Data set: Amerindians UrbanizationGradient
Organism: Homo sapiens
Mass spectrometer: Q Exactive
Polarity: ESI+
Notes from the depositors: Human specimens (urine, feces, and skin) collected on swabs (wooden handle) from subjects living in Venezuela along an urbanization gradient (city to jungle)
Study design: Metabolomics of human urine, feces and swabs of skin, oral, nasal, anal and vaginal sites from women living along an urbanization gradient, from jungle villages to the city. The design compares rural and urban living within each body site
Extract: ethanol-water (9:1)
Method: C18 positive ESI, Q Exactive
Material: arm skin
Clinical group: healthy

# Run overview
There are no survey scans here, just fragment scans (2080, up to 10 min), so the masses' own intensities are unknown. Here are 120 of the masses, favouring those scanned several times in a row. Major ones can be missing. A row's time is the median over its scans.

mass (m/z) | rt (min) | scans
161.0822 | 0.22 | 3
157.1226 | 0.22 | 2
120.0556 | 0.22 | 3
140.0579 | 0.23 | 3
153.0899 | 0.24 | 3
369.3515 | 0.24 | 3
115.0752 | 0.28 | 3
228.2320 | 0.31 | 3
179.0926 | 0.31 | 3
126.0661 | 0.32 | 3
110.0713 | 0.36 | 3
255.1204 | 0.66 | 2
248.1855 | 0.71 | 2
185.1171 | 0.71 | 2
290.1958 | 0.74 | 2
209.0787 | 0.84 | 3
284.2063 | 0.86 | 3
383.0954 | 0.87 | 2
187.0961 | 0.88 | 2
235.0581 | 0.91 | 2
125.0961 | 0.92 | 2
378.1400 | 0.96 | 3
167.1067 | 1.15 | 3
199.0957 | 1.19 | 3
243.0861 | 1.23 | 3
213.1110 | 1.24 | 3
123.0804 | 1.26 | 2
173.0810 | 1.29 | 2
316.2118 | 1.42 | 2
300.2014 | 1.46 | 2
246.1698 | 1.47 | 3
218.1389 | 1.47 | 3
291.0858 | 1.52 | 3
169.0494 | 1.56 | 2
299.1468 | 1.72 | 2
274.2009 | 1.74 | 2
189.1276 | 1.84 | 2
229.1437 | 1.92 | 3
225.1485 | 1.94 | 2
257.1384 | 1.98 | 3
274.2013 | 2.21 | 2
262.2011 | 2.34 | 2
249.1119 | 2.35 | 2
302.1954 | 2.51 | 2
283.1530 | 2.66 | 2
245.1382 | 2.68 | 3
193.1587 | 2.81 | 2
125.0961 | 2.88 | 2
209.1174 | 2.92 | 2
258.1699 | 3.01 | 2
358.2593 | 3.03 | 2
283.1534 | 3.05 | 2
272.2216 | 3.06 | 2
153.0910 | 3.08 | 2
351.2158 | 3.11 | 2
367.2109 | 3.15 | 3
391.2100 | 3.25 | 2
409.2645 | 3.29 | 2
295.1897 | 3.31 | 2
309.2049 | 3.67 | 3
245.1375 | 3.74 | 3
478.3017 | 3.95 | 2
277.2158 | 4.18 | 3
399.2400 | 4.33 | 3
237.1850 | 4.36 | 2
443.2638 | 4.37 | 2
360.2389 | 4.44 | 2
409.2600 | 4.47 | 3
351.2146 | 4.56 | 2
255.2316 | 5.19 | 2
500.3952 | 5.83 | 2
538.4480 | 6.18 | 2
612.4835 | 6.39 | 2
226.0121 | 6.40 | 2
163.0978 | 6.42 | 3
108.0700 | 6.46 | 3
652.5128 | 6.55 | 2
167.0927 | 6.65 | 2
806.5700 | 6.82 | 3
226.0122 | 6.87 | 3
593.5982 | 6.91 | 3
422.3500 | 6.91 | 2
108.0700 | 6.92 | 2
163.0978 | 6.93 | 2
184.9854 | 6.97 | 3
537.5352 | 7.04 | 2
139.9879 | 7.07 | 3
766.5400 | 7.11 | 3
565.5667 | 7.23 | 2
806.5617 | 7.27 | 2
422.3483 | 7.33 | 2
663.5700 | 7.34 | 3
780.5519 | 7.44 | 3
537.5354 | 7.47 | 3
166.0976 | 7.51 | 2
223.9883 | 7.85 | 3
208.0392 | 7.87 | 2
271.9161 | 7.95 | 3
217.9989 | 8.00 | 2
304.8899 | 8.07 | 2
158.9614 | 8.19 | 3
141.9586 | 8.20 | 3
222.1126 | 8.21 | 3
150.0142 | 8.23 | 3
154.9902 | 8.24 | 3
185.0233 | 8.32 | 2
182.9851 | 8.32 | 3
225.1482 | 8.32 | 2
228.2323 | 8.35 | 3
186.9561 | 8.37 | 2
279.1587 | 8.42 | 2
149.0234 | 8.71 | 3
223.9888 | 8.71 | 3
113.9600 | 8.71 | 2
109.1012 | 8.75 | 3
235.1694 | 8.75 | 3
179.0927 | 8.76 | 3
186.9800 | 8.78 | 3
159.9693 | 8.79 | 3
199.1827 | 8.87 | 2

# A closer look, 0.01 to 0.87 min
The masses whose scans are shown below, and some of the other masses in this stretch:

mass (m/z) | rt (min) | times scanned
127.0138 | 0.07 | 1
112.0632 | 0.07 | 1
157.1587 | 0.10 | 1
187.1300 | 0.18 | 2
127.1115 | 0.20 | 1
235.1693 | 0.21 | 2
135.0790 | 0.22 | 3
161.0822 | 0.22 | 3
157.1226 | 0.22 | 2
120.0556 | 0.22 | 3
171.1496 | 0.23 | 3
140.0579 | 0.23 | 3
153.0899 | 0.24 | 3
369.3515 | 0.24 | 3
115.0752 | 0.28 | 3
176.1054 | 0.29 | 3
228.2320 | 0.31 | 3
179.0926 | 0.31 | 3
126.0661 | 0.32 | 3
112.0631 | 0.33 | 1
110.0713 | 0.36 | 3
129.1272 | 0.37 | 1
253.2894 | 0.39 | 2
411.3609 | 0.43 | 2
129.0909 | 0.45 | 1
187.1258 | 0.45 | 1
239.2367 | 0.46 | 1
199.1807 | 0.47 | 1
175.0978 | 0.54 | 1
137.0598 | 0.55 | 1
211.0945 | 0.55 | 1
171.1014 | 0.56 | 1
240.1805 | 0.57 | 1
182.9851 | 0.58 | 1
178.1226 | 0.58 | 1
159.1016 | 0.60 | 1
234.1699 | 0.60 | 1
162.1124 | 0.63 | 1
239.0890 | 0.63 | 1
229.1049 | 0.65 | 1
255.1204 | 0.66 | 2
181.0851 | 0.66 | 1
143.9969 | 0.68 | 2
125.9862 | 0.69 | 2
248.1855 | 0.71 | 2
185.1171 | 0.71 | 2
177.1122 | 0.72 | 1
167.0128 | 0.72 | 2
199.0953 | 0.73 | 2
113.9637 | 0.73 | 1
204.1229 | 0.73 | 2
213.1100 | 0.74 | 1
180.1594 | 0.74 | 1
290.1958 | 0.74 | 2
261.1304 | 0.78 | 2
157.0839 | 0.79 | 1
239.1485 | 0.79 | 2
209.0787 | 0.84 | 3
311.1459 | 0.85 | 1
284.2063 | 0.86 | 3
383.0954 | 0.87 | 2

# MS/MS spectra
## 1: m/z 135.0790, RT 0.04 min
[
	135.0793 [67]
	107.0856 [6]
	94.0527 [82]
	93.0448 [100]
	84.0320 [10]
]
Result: Fragments with one fitting formula: 107.0856 C8H11+, 93.0448 C5H5N2+. No formula scored well. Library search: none.

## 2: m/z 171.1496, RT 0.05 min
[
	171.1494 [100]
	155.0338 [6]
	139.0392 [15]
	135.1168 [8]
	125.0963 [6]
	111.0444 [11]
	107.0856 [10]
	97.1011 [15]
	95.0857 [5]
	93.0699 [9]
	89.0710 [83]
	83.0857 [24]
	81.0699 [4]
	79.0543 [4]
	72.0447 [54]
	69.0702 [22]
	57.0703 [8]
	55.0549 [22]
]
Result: [M+H]+ of C9H18N2O; a weak lead is 3-Cyclohexyl-1,1-dimethylurea, CN(C)C(=O)NC1CCCCC1 or something close to it. This scan alone may not settle the call.
Annotated peaks: 171.1494 C9H19N2O+ (precursor); 107.0856 C8H11+; 97.1011 C7H13+ (loss of C2H6N2O); 95.0857 C7H11+ (loss of C2H8N2O); 93.0699 C7H9+; 89.0710 C3H9N2O+ (loss of C6H10); 83.0857 C6H11+ (loss of C3H8N2O); 81.0699 C6H9+ (loss of C3H10N2O); 79.0543 C6H7+; 72.0447 C3H6NO+ (loss of C6H13N); 69.0702 C5H9+; 57.0703 C4H9+; 55.0549 C4H7+
Structure candidates for C9H18N2O [M+H]+, most likely first: 47% 3-Cyclohexyl-1,1-dimethylurea, CN(C)C(=O)NC1CCCCC1; 53% other

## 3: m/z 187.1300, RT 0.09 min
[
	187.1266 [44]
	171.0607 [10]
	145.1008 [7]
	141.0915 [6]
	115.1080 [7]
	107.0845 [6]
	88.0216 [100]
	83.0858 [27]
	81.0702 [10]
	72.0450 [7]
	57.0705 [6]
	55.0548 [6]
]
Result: No formula scored well. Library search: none.

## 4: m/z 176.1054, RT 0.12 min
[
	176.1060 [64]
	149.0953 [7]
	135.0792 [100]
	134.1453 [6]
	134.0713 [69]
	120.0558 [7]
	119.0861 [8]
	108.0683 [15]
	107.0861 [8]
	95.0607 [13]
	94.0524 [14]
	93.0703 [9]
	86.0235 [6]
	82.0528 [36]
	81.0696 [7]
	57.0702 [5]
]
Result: Best ion formula, uncertain: C9H15NNaO+. Another ion of the same compound would help confirm this.

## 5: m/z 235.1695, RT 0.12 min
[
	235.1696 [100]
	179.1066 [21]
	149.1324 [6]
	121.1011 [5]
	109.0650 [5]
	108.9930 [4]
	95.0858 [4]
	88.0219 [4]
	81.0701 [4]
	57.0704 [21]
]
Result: [M+H]+ of C15H22O2; a weak lead is 3,5-Ditert-butyl-4-hydroxybenzaldehyde, CC(C)(C)c1cc(C=O)cc(C(C)(C)C)c1O or something close to it.
Annotated peaks: 235.1696 C15H23O2+ (precursor); 179.1066 C11H15O2+ (loss of C4H8); 149.1324 C11H17+ (loss of C4H6O2); 109.0650 C7H9O+; 95.0858 C7H11+; 81.0701 C6H9+; 57.0704 C4H9+
Structure candidates for C15H22O2 [M+H]+, most likely first: 41% 3,5-Ditert-butyl-4-hydroxybenzaldehyde, CC(C)(C)c1cc(C=O)cc(C(C)(C)C)c1O; 6% 3,5-Di-tert-butylsalicylaldehyde, CC(C)(C)c1cc(C=O)c(O)c(C(C)(C)C)c1; 53% other

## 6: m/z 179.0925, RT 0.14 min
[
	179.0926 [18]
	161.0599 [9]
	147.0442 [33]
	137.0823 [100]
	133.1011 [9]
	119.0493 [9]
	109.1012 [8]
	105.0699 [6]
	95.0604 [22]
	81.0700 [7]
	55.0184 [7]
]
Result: C8H11N4O+; most likely C8H10N4O as [M+H]+. No structure assigned. This scan alone may not settle the call.
Annotated peaks: 179.0926 C8H11N4O+ (precursor); 137.0823 C6H9N4+ (loss of C2H2O); 95.0604 C5H7N2+ (loss of C3H4N2O); 81.0700 C6H9+ (loss of C2H2N4O); 55.0184 C3H3O+

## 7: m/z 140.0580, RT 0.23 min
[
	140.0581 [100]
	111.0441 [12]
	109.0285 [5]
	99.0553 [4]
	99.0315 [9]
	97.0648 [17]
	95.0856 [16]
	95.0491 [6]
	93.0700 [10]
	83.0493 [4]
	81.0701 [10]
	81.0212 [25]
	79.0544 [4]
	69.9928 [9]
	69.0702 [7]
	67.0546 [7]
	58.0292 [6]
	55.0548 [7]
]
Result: Fragments with one fitting formula: 111.0441 C6H7O2+, 109.0285 C6H5O2+, 99.0553 C4H7N2O+, 95.0491 C6H7O+, 83.0493 C5H7O+, 79.0544 C6H7+, 67.0546 C5H7+. No formula scored well. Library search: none.

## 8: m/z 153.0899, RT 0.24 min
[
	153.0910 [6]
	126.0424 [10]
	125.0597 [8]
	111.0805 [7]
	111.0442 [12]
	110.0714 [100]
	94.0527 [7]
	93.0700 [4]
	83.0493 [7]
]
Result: C9H13O2+; most likely C9H12O2 as [M+H]+. No structure assigned.

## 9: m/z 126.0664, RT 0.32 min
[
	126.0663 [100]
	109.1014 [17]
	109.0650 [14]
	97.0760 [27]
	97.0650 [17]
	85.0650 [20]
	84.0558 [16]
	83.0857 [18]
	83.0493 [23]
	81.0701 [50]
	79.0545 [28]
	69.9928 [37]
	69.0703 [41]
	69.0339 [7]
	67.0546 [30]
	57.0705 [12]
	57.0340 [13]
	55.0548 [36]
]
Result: The ion is C5H8N3O+. This scan alone may not settle the call.

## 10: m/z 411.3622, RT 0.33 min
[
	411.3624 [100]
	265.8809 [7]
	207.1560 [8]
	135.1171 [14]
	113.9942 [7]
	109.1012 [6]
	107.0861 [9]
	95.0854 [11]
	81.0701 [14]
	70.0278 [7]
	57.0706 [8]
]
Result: Best ion formula, uncertain: C29H47O+.
Annotated peaks: 411.3624 C29H47O+ (precursor); 135.1171 C10H15+; 109.1012 C8H13+; 107.0861 C8H11+; 95.0854 C7H11+; 81.0701 C6H9+; 57.0706 C4H9+
Structure candidates for C29H46O [M+H]+, most likely first: 20% CCC(CCC(C)C1CCC2C3CC(=O)C4=CC=CCC4(C)C3CCC12C)C(C)C; 13% C=C1C(=O)CC2CCC3(C)C4CCC5(C)C(C(C)CCCC(C)C)CCC5C4CC123; 10% CC1=CC2CCC3(C)C4CCC5(C)C(C(C)CCCC(C)C)CCC5C4CC23C1=O; 7% C=CC1C(=O)CCC2(C)C1=CCC1C2CCC2(C)C(C(C)CCCC(C)C)CCC12; 5% 5DFB5B8A-B23B-476A-A16D-E3081D5A7195, CCC(CCC(C)C1CCC2C3CCC4=CC=CC(=O)C4(C)C3CCC12C)C(C)C; 45% other

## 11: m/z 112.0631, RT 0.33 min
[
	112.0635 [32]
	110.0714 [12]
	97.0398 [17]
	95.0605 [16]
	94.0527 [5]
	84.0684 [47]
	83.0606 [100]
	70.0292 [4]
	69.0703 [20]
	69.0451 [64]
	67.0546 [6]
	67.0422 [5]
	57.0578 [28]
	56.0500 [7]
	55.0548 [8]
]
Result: Mass differences fit CO to 84.0684. Fragments with one fitting formula: 97.0398 C4H5N2O+, 95.0605 C5H7N2+, 83.0606 C4H7N2+, 69.0451 C3H5N2+, 67.0546 C5H7+, 56.0500 C3H6N+, 55.0548 C4H7+. No formula scored well. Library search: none.

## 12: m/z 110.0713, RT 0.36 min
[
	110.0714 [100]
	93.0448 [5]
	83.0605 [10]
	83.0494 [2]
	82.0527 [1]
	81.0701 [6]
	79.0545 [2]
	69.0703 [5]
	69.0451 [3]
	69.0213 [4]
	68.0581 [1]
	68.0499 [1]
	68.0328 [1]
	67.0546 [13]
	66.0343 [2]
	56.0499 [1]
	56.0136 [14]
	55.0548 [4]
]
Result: C5H8N3+; most likely C5H7N3 as [M+H]+. No structure assigned.

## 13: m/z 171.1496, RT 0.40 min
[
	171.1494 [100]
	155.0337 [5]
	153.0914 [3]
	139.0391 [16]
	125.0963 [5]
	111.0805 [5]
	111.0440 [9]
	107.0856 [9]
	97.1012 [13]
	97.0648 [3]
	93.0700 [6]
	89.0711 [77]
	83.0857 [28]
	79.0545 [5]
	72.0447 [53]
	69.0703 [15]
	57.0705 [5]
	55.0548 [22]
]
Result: C9H19N2O+; most likely C9H18N2O as [M+H]+. No structure assigned.
Annotated peaks: 171.1494 C9H19N2O+ (precursor); 111.0805 C7H11O+ (loss of C2H8N2); 107.0856 C8H11+; 97.1012 C7H13+ (loss of C2H6N2O); 97.0648 C6H9O+ (loss of C3H10N2); 93.0700 C7H9+; 89.0711 C3H9N2O+ (loss of C6H10); 83.0857 C6H11+ (loss of C3H8N2O); 79.0545 C6H7+; 72.0447 C3H6NO+ (loss of C6H13N); 69.0703 C5H9+; 57.0705 C4H9+; 55.0548 C4H7+
Structure candidates for C9H18N2O [M+H]+, most likely first: 30% 3-Cyclohexyl-1,1-dimethylurea, CN(C)C(=O)NC1CCCCC1; 70% other

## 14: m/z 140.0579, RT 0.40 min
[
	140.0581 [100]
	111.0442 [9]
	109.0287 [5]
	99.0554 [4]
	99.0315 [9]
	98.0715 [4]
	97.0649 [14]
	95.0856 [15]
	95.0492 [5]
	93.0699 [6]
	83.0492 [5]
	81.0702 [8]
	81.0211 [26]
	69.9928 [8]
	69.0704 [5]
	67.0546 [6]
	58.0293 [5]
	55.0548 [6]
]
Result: Fragments with one fitting formula: 111.0442 C6H7O2+, 109.0287 C6H5O2+, 99.0554 C4H7N2O+, 95.0492 C6H7O+, 83.0492 C5H7O+, 67.0546 C5H7+. No formula scored well. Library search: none.

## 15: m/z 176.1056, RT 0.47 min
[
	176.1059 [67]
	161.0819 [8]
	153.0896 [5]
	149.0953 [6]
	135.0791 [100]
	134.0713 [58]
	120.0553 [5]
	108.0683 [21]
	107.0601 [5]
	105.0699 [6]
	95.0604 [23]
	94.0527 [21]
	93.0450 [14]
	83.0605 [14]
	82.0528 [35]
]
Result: Fragments with one fitting formula: 134.0713 C7H8N3+, 120.0553 C6H6N3+, 105.0699 C8H9+. No formula scored well. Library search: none.

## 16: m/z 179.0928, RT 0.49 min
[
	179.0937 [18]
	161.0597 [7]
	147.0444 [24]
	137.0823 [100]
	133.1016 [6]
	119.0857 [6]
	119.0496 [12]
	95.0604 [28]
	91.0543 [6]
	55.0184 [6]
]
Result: C8H11N4O+; most likely C8H10N4O as [M+H]+. No structure assigned. This scan alone may not settle the call.
Annotated peaks: 179.0937 C8H11N4O+ (precursor); 137.0823 C6H9N4+ (loss of C2H2O); 95.0604 C5H7N2+ (loss of C3H4N2O); 55.0184 C3H3O+

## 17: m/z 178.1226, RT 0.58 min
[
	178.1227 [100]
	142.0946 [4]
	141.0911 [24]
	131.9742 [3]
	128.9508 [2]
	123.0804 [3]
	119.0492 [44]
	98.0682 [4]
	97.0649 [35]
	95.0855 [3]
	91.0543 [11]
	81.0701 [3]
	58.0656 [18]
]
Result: Best ion formula, uncertain: C11H16NO+.
Annotated peaks: 178.1227 C11H16NO+ (precursor); 119.0492 C8H7O+ (loss of C3H9N); 97.0649 C6H9O+ (loss of C5H7N); 95.0855 C7H11+ (loss of C4H5NO); 91.0543 C7H7+ (loss of C4H9NO); 81.0701 C6H9+ (loss of C5H7NO); 58.0656 C3H8N+

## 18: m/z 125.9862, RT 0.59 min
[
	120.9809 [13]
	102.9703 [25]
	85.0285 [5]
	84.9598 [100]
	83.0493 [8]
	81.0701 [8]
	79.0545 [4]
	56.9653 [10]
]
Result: Likely calcium adduct ion: CaC3H4NO2+.

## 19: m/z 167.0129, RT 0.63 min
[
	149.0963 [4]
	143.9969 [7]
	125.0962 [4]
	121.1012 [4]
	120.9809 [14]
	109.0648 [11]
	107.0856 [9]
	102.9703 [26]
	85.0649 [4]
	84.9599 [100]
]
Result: Reads as inorganic or metal-containing ion.

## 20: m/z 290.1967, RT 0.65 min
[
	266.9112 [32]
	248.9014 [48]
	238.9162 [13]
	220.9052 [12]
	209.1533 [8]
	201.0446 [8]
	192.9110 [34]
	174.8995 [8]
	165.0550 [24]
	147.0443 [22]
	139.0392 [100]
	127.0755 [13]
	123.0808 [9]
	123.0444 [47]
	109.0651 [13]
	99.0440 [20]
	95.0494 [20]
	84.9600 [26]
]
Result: Best ion formula, uncertain: C14H28NO5+. This scan alone may not settle the call.
Annotated peaks: 209.1533 C13H21O2+; 147.0443 C9H7O2+; 139.0392 C7H7O3+; 127.0755 C7H11O2+; 123.0444 C7H7O2+; 109.0651 C7H9O+; 99.0440 C5H7O2+; 95.0494 C6H7O+

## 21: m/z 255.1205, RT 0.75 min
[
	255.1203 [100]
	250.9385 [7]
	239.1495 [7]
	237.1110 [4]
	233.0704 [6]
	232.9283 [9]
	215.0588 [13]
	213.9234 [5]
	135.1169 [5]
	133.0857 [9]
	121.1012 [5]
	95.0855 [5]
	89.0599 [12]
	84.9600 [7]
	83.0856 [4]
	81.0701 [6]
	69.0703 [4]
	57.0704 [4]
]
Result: C11H20NaO5+; most likely C11H20O5 as [M+Na]+. No structure assigned.
Annotated peaks: 255.1203 C11H20NaO5+ (precursor); 237.1110 C11H18NaO4+ (loss of H2O); 135.1169 C10H15+; 95.0855 C7H11+; 89.0599 C4H9O2+; 83.0856 C6H11+; 81.0701 C6H9+; 69.0703 C5H9+; 57.0704 C4H9+

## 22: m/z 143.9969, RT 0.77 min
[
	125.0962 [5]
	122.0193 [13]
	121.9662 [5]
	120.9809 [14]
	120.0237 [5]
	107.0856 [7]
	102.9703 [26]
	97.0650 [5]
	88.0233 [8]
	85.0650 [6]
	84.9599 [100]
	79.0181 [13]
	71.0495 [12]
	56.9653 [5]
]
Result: Reads as inorganic or metal-containing ion.

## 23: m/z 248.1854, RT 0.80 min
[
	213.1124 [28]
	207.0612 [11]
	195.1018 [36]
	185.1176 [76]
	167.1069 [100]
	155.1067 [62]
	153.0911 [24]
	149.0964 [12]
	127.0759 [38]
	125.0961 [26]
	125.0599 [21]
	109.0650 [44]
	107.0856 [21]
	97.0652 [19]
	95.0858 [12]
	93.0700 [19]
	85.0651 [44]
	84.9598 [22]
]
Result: C12H26NO4+; most likely C12H22O4 as [M+NH4]+. No structure assigned.
Annotated peaks: 185.1176 C10H17O3+; 167.1069 C10H15O2+; 155.1067 C9H15O2+; 153.0911 C9H13O2+; 149.0964 C10H13O+; 127.0759 C7H11O2+; 125.0599 C7H9O2+; 109.0650 C7H9O+; 107.0856 C8H11+; 97.0652 C6H9O+; 95.0858 C7H11+; 93.0700 C7H9+; 85.0651 C5H9O+

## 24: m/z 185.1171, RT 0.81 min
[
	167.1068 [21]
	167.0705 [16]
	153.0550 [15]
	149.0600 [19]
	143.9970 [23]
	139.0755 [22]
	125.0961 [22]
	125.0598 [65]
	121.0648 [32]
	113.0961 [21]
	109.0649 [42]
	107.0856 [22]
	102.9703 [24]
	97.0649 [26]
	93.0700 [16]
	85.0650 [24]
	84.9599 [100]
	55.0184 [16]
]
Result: C10H17O3+; most likely C10H16O3 as [M+H]+. No structure assigned.
Annotated peaks: 167.1068 C10H15O2+ (loss of H2O); 139.0755 C8H11O2+ (loss of C2H6O); 125.0598 C7H9O2+ (loss of C3H8O); 121.0648 C8H9O+; 113.0961 C7H13O+ (loss of C3H4O2); 109.0649 C7H9O+ (loss of C3H8O2); 107.0856 C8H11+ (loss of C2H6O3); 97.0649 C6H9O+ (loss of C4H8O2); 93.0700 C7H9+ (loss of C3H8O3); 85.0650 C5H9O+; 55.0184 C3H3O+

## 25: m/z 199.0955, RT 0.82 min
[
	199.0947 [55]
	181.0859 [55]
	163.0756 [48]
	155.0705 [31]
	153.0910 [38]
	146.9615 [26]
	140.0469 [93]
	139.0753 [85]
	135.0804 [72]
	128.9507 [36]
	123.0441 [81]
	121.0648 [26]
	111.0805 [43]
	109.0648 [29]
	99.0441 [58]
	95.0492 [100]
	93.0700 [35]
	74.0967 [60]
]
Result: Mass differences fit H2O to 181.0859, 2 H2O to 163.0756, CH2O2 to 153.0910, C2H4O2 to 139.0753. Fragments with one fitting formula: 155.0705 C8H11O3+, 123.0441 C7H7O2+, 121.0648 C8H9O+, 111.0805 C7H11O+, 109.0648 C7H9O+, 99.0441 C5H7O2+, 95.0492 C6H7O+, 93.0700 C7H9+. No formula scored well. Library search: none.

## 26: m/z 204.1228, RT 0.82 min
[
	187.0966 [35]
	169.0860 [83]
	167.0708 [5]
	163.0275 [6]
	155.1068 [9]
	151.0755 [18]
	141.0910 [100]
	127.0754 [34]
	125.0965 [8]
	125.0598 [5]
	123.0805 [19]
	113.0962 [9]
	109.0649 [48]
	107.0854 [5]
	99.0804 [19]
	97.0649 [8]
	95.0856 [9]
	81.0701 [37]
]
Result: C9H18NO4+; most likely C9H14O4 as [M+NH4]+. No structure assigned.
Annotated peaks: 187.0966 C9H15O4+ (loss of NH3); 169.0860 C9H13O3+ (loss of H2O + NH3); 151.0755 C9H11O2+ (loss of 2 H2O + NH3); 141.0910 C8H13O2+ (loss of CH5NO2); 127.0754 C7H11O2+ (loss of C2H7NO2); 125.0598 C7H9O2+; 113.0962 C7H13O+ (loss of C2H5NO3); 109.0649 C7H9O+; 107.0854 C8H11+; 99.0804 C6H11O+; 97.0649 C6H9O+; 95.0856 C7H11+; 81.0701 C6H9+

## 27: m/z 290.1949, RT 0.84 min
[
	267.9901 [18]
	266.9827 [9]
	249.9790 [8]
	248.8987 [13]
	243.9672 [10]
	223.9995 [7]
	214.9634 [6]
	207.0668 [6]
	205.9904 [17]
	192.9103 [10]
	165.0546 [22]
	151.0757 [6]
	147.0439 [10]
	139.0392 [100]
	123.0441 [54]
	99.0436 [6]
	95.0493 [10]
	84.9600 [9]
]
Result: Best ion formula, uncertain: C14H28NO5+. This scan alone may not settle the call.
Annotated peaks: 151.0757 C9H11O2+; 147.0439 C9H7O2+; 139.0392 C7H7O3+; 123.0441 C7H7O2+; 99.0436 C5H7O2+; 95.0493 C6H7O+

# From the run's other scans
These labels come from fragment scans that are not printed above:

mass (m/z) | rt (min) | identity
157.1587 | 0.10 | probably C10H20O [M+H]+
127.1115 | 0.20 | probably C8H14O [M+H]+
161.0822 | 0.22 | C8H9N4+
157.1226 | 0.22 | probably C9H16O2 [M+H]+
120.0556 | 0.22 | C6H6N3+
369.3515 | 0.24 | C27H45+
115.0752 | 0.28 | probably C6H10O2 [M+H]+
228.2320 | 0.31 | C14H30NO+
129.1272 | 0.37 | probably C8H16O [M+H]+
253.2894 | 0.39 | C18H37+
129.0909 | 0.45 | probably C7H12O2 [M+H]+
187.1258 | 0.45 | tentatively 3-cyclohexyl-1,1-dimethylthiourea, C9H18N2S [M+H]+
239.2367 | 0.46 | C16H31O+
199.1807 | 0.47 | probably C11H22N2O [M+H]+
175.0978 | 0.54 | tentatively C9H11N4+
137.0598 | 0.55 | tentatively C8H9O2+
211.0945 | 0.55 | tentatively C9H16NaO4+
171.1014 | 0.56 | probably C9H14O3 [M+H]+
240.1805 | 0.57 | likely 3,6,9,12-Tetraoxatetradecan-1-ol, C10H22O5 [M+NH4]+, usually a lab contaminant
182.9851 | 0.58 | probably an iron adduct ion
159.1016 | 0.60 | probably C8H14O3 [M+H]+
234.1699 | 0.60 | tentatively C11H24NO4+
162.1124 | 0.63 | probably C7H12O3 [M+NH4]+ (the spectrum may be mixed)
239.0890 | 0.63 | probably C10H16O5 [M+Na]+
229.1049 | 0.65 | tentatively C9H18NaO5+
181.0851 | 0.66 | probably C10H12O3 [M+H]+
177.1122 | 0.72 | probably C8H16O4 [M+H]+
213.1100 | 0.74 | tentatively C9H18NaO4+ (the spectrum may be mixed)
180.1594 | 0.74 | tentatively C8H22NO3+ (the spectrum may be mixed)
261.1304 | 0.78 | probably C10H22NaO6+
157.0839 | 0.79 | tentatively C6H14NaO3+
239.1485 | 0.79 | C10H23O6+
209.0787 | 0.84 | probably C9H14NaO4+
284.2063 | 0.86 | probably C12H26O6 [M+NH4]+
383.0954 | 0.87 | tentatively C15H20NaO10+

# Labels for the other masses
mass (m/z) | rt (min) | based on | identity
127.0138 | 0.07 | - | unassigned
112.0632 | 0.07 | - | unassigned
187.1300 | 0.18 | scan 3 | unassigned
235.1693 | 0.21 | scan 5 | tentatively 3,5-Ditert-butyl-4-hydroxybenzaldehyde or an isomer, C15H22O2 [M+H]+, usually a lab contaminant
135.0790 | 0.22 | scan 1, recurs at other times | unassigned (perhaps background, or a peak's tail)
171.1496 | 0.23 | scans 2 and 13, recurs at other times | tentatively 3-Cyclohexyl-1,1-dimethylurea or an isomer, C9H18N2O [M+H]+ (perhaps background, or a peak's tail)
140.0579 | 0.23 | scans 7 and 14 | unassigned
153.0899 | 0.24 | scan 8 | probably C9H12O2 [M+H]+
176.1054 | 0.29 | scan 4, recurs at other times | tentatively C9H15NNaO+ (perhaps background, or a peak's tail)
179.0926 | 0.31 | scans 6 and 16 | probably C8H10N4O [M+H]+
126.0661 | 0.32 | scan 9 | probably C5H8N3O+
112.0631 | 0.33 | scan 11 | unassigned
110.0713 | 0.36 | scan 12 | probably C5H7N3 [M+H]+
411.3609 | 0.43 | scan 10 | tentatively C29H47O+
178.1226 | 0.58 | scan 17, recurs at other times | tentatively C11H16NO+ (perhaps background, or a peak's tail)
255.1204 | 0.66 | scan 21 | probably C11H20O5 [M+Na]+
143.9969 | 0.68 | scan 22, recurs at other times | probably an inorganic or metal-containing ion (perhaps background, or a peak's tail)
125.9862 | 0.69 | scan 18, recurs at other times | probably a calcium adduct ion (perhaps background, or a peak's tail)
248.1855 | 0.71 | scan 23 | probably C12H22O4 [M+NH4]+
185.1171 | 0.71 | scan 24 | probably C10H16O3 [M+H]+
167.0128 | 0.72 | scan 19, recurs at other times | probably an inorganic or metal-containing ion (perhaps background, or a peak's tail)
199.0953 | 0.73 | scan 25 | unassigned
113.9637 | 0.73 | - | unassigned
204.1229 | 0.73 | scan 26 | probably C9H14O4 [M+NH4]+
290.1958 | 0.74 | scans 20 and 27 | tentatively C14H28NO5+
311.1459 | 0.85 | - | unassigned